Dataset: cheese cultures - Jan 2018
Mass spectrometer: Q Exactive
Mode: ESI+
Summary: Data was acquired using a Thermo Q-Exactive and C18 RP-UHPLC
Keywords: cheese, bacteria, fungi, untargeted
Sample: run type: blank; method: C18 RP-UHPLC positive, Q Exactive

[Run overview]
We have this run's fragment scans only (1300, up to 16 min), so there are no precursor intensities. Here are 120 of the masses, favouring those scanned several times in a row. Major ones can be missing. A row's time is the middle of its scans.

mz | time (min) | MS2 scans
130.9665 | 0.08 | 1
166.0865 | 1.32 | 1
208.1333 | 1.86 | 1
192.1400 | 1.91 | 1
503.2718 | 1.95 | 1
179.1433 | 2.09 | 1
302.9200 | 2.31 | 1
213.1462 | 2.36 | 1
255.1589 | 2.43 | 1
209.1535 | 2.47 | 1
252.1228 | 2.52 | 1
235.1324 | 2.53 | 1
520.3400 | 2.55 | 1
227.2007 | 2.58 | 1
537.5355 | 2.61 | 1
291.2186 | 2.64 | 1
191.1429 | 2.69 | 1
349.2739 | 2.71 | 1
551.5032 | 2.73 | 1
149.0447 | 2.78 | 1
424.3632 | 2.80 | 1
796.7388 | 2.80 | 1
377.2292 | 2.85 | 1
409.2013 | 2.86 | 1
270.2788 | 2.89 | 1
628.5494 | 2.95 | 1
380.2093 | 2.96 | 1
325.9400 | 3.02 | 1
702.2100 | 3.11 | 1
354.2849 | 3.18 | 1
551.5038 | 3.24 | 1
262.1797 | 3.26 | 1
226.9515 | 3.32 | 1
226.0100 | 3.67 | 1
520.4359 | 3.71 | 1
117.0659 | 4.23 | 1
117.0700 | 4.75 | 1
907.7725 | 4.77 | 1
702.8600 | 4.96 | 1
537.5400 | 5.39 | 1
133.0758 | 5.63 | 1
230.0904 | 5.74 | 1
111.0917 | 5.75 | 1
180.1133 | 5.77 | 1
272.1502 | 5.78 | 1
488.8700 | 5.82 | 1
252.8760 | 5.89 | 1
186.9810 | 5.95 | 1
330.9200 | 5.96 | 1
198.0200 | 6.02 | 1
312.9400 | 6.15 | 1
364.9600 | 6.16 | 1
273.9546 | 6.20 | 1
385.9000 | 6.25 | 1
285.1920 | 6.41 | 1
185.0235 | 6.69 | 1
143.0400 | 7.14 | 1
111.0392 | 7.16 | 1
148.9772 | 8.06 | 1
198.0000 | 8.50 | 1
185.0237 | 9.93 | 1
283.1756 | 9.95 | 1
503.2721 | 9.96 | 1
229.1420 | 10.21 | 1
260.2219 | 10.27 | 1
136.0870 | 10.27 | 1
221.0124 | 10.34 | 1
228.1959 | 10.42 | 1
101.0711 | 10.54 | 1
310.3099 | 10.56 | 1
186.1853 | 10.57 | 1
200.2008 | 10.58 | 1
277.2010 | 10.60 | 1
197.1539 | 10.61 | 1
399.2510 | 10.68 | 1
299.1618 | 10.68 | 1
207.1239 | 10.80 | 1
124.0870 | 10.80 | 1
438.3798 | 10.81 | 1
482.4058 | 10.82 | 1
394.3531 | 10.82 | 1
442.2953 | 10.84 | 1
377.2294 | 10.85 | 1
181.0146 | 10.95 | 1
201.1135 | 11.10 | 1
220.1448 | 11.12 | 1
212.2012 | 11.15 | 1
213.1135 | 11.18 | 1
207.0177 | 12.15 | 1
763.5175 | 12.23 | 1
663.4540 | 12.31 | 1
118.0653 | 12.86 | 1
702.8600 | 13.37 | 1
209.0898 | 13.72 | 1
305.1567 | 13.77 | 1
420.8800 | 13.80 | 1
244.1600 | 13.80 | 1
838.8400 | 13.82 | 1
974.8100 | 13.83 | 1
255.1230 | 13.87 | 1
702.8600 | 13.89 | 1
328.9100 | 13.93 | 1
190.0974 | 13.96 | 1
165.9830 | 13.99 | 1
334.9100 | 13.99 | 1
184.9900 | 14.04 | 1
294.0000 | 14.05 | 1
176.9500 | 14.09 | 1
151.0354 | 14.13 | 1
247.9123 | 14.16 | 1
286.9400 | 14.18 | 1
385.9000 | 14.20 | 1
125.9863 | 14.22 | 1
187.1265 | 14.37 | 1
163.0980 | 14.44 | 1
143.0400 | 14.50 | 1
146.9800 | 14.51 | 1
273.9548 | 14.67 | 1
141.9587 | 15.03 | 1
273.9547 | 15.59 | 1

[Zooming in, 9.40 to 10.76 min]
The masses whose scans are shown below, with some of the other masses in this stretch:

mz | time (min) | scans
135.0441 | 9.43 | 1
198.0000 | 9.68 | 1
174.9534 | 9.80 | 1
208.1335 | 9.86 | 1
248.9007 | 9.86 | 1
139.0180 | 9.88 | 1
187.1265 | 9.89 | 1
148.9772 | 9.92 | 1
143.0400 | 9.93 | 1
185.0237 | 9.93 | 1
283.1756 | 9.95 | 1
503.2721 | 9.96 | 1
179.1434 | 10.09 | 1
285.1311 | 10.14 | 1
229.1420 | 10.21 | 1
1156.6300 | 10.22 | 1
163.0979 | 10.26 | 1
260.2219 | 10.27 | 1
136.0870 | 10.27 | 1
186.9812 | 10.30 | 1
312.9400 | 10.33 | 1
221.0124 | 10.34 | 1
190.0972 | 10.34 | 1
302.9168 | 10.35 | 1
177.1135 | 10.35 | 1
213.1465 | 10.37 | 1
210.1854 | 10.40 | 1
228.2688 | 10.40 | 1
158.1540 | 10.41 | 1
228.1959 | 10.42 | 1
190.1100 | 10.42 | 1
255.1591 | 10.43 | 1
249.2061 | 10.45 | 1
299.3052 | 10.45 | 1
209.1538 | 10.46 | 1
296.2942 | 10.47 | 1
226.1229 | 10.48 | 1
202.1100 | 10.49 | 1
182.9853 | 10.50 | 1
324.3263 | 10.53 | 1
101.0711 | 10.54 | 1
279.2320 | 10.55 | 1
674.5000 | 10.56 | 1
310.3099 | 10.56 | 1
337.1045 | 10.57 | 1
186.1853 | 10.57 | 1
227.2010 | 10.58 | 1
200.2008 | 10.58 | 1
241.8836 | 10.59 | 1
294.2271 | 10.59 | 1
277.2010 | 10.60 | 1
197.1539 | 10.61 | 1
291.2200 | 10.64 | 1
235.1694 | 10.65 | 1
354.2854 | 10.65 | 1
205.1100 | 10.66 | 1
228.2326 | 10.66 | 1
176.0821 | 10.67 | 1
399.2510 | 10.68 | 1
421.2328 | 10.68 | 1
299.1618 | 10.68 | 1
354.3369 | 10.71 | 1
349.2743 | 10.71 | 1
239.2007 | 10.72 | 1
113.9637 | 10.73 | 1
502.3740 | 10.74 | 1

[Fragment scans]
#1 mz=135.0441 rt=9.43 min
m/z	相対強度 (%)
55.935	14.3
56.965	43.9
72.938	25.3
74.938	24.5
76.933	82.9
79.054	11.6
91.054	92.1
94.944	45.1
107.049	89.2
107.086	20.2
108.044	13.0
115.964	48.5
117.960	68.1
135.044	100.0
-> Composition C8H7O2+; not identified further. Some main peaks are unassigned, so the spectrum may be mixed.

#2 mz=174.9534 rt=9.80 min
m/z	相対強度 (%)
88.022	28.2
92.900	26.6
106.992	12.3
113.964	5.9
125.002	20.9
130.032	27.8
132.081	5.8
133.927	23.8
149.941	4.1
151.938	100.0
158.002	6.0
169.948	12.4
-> Reads as inorganic or metal-containing ion. (p = 0.80)

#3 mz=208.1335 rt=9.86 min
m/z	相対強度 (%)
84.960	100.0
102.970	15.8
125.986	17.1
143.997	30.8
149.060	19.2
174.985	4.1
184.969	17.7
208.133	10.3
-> Best ion formula, uncertain: C12H18NO2+. Some main peaks are unassigned, so the spectrum may be mixed.

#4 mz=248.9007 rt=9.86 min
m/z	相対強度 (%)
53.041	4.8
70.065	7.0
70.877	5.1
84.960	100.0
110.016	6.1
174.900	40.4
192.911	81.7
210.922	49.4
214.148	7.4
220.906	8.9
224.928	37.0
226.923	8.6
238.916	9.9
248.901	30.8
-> Reads as inorganic or metal-containing ion. (p = 0.80)

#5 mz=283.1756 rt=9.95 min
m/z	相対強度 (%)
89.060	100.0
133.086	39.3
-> Likely Hexaethylene glycol, OCCOCCOCCOCCOCCOCCO or a close isomer (C12H26O7, [M+H]+). (p = 0.80).
Ranked candidates for C12H26O7 [M+H]+:
Hexaethylene glycol, OCCOCCOCCOCCOCCOCCO (41%)
not listed (59%)
Fragment ions:
89.060: C4H9O2+
133.086: C6H13O3+

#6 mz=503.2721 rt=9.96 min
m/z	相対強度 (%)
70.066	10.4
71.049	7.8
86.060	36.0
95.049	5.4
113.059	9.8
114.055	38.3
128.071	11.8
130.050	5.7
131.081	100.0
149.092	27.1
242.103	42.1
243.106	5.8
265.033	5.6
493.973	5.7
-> Tentatively CC(=CC(=O)N(O)CCCC(N)C(=O)OCCC(C)=CC(=O)N(O)CCCC(N)C(=O)O)CCO or a related isomer (C22H38N4O9, [M+H]+). (p = 0.52).
Ranked candidates for C22H38N4O9 [M+H]+:
CC(=CC(=O)N(O)CCCC(N)C(=O)OCCC(C)=CC(=O)N(O)CCCC(N)C(=O)O)CCO (26%)
not listed (74%)
Fragment ions:
70.066: C4H8N+
71.049: C4H7O+
86.060: C4H8NO+
95.049: C6H7O+
113.059: C6H9O2+
114.055: C5H8NO2+
128.071: C6H10NO2+
130.050: C5H8NO3+
131.081: C5H11N2O2+
149.092: C5H13N2O3+
242.103: C11H16NO5+

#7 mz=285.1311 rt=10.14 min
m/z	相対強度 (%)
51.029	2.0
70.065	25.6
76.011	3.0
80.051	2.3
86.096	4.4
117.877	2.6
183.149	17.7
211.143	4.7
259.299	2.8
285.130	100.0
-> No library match. Formula: undetermined. Fragments with one fitting formula: 86.096 C5H12N+, 70.065 C4H8N+.

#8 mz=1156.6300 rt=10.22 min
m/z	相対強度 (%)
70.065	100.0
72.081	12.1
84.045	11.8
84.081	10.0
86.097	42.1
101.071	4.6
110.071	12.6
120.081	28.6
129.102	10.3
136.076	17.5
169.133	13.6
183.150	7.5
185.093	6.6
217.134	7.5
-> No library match. Formula: undetermined. Fragments with one fitting formula: 136.076 C8H10NO+, 129.102 C6H13N2O+, 120.081 C8H10N+, 110.071 C5H8N3+, 86.097 C5H12N+, 84.081 C5H10N+, 84.045 C4H6NO+, 72.081 C4H10N+, 70.065 C4H8N+.

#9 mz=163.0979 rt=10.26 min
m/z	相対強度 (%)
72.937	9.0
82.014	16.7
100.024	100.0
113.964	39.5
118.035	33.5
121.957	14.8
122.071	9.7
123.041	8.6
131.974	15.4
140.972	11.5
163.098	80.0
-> Best ion formula, uncertain: C8H11N4+. The call may need more than this one scan. Some main peaks are unassigned, so the spectrum may be mixed.

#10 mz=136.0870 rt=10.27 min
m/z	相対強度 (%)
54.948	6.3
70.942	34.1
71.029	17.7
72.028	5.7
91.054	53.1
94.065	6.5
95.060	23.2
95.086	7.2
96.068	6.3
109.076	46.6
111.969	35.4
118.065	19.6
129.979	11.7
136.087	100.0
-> Composition C7H10N3+; not identified further.

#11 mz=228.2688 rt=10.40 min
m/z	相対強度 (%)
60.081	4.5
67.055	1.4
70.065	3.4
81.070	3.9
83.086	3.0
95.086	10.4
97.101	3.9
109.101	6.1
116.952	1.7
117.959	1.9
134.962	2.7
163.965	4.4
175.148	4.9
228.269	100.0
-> Composition C15H34N+; not identified further.

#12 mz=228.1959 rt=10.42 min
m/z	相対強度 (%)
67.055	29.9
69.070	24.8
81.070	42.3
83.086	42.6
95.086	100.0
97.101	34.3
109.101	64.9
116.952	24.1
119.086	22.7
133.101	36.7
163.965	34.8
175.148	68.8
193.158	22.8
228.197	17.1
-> Composition C13H26NO2+; not identified further. (p = 1.00).
Fragment ions:
67.055: C5H7+
69.070: C5H9+
81.070: C6H9+
83.086: C6H11+
95.086: C7H11+
97.101: C7H13+
109.101: C8H13+
119.086: C9H11+
133.101: C10H13+
175.148: C13H19+ (2 H2O + NH3 lost)
193.158: C13H21O+ (H2O + NH3 lost)
228.197: precursor

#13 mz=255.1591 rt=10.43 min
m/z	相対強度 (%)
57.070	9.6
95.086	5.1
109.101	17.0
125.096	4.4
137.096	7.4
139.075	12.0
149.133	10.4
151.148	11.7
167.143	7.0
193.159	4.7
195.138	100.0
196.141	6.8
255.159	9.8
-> Composition C14H23O4+; not identified further. (p = 0.99).
Fragment ions:
57.070: C4H9+
95.086: C7H11+
109.101: C8H13+
125.096: C8H13O+
137.096: C9H13O+
139.075: C8H11O2+
149.133: C11H17+
151.148: C11H19+
167.143: C11H19O+ (C3H4O3 lost)
193.159: C13H21O+ (CH2O3 lost)
195.138: C12H19O2+ (C2H4O2 lost)
255.159: precursor

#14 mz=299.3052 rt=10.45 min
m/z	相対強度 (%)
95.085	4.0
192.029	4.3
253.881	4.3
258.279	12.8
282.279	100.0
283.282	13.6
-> Tentatively N-(2-aminoethyl)hexadecanamide, CCCCCCCCCCCCCCCC(=O)NCCN or a related isomer (C18H38N2O, [M+H]+). (p = 0.57).
Fragment ions:
95.085: C7H11+
258.279: C16H36NO+ (C2H3N lost)
282.279: C18H36NO+ (NH3 lost)

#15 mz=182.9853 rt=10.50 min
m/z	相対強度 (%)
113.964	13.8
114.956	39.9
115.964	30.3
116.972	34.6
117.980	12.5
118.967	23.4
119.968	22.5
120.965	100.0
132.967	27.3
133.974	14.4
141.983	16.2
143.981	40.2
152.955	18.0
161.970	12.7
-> Reads as inorganic or metal-containing ion. (p = 0.80)

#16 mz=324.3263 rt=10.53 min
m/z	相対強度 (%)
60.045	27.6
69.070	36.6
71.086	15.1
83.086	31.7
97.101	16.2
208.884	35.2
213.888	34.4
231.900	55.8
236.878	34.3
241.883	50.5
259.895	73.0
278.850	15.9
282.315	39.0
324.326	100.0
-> Composition C21H42NO+; not identified further. A better scan would help confirm this. Some main peaks are unassigned, so the spectrum may be mixed.

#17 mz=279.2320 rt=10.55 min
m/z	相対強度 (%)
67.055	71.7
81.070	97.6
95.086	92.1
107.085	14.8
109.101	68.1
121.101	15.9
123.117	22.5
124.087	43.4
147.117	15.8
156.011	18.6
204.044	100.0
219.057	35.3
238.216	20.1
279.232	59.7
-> Composition C18H31O2+; not identified further. (p = 1.00).
Fragment ions:
67.055: C5H7+
81.070: C6H9+
95.086: C7H11+
107.085: C8H11+
109.101: C8H13+
121.101: C9H13+
123.117: C9H15+
147.117: C11H15+
279.232: precursor

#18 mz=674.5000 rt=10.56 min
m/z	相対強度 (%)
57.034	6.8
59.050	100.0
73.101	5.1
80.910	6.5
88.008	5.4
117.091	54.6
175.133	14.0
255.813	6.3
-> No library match. Formula candidates: C40H68NO7+, score 0.83. If right, neutral C40H67NO7, [M+H]+. Under C40H68NO7+: assigned product ions: 175.133 C9H19O3+, 117.091 C6H13O2+, 73.101 C5H13+, 59.050 C3H7O+, 57.034 C3H5O+.

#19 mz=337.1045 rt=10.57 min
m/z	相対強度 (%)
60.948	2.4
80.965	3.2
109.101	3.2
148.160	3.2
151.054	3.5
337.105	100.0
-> Best ion formula, uncertain: C18H18NaO5+.

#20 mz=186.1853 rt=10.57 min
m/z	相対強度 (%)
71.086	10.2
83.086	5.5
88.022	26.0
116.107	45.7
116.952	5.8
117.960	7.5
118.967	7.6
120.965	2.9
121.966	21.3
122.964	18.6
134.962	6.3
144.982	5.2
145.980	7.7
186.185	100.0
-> Best ion formula, uncertain: C11H24NO+.

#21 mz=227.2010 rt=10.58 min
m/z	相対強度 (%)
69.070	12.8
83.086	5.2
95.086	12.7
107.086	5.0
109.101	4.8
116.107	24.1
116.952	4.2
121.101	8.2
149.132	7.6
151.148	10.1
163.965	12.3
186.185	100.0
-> C14H27O2+; most likely C14H26O2 as [M+H]+. No structure assigned. Some main peaks are unassigned, so the spectrum may be mixed.

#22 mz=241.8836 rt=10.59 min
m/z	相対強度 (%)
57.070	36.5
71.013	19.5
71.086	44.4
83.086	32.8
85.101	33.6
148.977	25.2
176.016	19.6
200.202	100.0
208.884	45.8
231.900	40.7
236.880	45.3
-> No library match. Formula: undetermined.

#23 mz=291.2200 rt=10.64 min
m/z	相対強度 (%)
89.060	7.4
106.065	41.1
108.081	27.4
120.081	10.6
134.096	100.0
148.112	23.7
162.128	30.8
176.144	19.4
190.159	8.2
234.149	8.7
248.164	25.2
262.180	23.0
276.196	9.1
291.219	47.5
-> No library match. Formula: undetermined. Fragments with one fitting formula: 148.112 C10H14N+, 134.096 C9H12N+, 120.081 C8H10N+, 106.065 C7H8N+, 89.060 C4H9O2+.

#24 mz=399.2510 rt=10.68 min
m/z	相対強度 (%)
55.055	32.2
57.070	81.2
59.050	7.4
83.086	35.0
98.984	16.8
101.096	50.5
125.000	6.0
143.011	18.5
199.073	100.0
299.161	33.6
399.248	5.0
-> Tri(butoxyethyl)phosphate, CCCCOCCOP(=O)(OCCOCCCC)OCCOCCCC or a close isomer (C18H39O7P, [M+H]+). (p = 0.96).
Ranked candidates for C18H39O7P [M+H]+:
Tri(butoxyethyl)phosphate, CCCCOCCOP(=O)(OCCOCCCC)OCCOCCCC (48%)
not listed (52%)
Fragment ions:
55.055: C4H7+
57.070: C4H9+
59.050: C3H7O+
83.086: C6H11+
98.984: H4O4P+
101.096: C6H13O+
125.000: C2H6O4P+
143.011: C2H8O5P+
199.073: C6H16O5P+
299.161: C12H28O6P+
399.248: precursor

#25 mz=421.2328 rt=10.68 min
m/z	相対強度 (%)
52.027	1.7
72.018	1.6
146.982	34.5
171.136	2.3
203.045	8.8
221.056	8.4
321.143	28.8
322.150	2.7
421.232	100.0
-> Elutes with scan 24, and the two masses fit one molecule, C18H39O7P, as [M+H]+ there and [M+Na]+ here. The ion is then C18H39NaO7P+.
Fragment ions:
146.982: C2H5NaO4P+
203.045: C6H13NaO4P+
221.056: C6H15NaO5P+
321.143: C12H27NaO6P+
421.232: precursor

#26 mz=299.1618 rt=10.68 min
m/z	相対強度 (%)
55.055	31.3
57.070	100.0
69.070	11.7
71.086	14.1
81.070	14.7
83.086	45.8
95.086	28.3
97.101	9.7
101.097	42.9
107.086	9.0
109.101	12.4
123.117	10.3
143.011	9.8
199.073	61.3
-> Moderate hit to Bis(2-butoxyethyl) hydrogen phosphate, CCCCOCCOP(=O)(O)OCCOCCCC; C12H27O6P as [M+H]+. The formula is firmer than the structure.
Fragment ions:
55.055: C4H7+
57.070: C4H9+
83.086: C6H11+
101.097: C6H13O+
143.011: C2H8O5P+
199.073: C6H16O5P+

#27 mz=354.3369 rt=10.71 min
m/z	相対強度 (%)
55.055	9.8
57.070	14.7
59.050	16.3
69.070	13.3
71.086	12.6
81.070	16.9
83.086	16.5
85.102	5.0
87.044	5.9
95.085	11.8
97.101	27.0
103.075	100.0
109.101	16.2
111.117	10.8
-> Composition C22H44NO2+; not identified further. (p = 0.99).
Fragment ions:
55.055: C4H7+
57.070: C4H9+
59.050: C3H7O+
69.070: C5H9+
71.086: C5H11+
81.070: C6H9+
83.086: C6H11+
85.102: C6H13+
87.044: C4H7O2+
95.085: C7H11+
97.101: C7H13+
103.075: C5H11O2+
109.101: C8H13+
111.117: C8H15+

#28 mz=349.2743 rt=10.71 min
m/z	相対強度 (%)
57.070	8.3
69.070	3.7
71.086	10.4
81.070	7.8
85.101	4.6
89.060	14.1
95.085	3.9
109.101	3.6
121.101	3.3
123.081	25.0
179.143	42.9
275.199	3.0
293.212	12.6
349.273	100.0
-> Composition C22H37O3+; not identified further. (p = 0.99).
Fragment ions:
57.070: C4H9+
69.070: C5H9+
71.086: C5H11+
81.070: C6H9+
85.101: C6H13+
95.085: C7H11+
109.101: C8H13+
121.101: C9H13+
123.081: C8H11O+
179.143: C12H19O+
293.212: C18H29O3+ (C4H8 lost)
349.273: precursor

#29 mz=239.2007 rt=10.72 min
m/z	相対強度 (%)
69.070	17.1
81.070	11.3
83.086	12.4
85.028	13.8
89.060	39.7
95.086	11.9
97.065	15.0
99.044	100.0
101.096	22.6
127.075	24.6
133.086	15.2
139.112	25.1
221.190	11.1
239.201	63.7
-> Composition C15H27O2+; not identified further. (p = 1.00).
Fragment ions:
69.070: C5H9+
81.070: C6H9+
83.086: C6H11+
85.028: C4H5O2+
95.086: C7H11+
97.065: C6H9O+
99.044: C5H7O2+
101.096: C6H13O+
127.075: C7H11O2+
139.112: C9H15O+
221.190: C15H25O+ (H2O lost)
239.201: precursor

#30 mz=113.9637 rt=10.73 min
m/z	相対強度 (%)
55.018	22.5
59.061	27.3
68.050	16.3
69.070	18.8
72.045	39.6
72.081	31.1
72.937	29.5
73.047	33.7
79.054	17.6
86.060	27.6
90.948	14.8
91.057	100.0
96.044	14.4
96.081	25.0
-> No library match. Formula: undetermined.

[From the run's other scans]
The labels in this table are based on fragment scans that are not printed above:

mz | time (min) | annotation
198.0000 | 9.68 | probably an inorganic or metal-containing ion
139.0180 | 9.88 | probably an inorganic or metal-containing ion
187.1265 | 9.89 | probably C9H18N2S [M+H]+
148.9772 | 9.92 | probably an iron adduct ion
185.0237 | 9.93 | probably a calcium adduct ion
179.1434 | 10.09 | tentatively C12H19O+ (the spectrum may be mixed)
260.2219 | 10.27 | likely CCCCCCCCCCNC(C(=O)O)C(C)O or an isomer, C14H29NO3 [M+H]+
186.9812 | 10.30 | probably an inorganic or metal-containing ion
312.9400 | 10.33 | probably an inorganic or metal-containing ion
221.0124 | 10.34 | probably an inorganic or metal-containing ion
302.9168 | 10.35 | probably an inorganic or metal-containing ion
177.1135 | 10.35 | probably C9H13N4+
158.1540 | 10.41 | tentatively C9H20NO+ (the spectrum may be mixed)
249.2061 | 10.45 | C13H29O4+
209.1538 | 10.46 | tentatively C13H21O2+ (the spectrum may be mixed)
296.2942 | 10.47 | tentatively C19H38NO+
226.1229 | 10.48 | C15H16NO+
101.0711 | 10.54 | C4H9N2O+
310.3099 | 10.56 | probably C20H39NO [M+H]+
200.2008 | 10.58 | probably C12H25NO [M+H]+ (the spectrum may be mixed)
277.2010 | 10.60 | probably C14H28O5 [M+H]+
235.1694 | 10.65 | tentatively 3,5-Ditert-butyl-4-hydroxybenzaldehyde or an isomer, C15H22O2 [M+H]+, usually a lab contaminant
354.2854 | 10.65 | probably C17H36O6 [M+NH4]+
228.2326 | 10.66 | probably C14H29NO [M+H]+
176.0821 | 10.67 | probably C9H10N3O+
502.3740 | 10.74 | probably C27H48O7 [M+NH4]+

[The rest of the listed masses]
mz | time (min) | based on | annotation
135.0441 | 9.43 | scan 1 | probably C8H7O2+ (the spectrum may be mixed)
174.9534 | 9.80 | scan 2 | probably an inorganic or metal-containing ion
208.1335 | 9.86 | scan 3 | tentatively C12H18NO2+ (the spectrum may be mixed)
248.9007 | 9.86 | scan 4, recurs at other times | probably an inorganic or metal-containing ion (perhaps background, or a peak's tail)
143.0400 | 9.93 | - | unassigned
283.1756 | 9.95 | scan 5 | likely Hexaethylene glycol or an isomer, C12H26O7 [M+H]+, usually a lab contaminant
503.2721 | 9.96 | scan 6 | tentatively CC(=CC(=O)N(O)CCCC(N)C(=O)OCCC(C)=CC(=O)N(O)CCCC(N)C(=O)O)CCO or an isomer, C22H38N4O9 [M+H]+
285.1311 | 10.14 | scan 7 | unassigned
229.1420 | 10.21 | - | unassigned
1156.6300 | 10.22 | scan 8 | unassigned
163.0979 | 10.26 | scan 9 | tentatively C8H11N4+ (the spectrum may be mixed)
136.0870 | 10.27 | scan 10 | probably C7H10N3+
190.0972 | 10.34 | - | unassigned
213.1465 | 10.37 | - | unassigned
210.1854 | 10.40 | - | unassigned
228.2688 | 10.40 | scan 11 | probably C15H34N+
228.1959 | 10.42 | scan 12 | C13H26NO2+
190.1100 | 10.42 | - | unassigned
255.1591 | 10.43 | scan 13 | C14H23O4+
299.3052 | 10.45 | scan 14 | tentatively N-(2-aminoethyl)hexadecanamide or an isomer, C18H38N2O [M+H]+, usually a lab contaminant
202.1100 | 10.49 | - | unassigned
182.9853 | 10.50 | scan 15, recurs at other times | probably an inorganic or metal-containing ion (perhaps background, or a peak's tail)
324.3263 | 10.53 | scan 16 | probably C21H42NO+ (the spectrum may be mixed)
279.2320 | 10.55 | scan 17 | C18H31O2+
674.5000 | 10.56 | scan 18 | unassigned
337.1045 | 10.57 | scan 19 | tentatively C18H18NaO5+
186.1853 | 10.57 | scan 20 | tentatively C11H24NO+
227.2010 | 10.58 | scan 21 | probably C14H26O2 [M+H]+ (the spectrum may be mixed)
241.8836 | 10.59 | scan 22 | unassigned
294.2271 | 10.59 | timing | probably [M+NH4]+ of the molecule that gives 277.2010 (C14H28O5)
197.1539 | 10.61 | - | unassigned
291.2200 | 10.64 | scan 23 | unassigned
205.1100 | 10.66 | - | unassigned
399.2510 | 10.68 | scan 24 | Tri(butoxyethyl)phosphate or an isomer, C18H39O7P [M+H]+, usually a lab contaminant
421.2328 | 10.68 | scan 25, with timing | probably [M+Na]+ of the molecule that gives 399.2510 (Tri(butoxyethyl)phosphate or an isomer), usually a lab contaminant
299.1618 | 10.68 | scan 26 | tentatively Bis(2-butoxyethyl) hydrogen phosphate or an isomer, C12H27O6P [M+H]+, usually a lab contaminant
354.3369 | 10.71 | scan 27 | C22H44NO2+
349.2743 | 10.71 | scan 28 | C22H37O3+
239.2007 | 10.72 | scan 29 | C15H27O2+
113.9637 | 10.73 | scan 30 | unassigned

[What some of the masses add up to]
- At 10.60 min, 2 masses probably come from one molecule, C14H28O5: 277.2010 [M+H]+ and 294.2271 [M+NH4]+.
- At 10.68 min, 2 masses probably come from one molecule, Tri(butoxyethyl)phosphate or an isomer (C18H39O7P), usually a lab contaminant: 399.2510 [M+H]+ and 421.2328 [M+Na]+.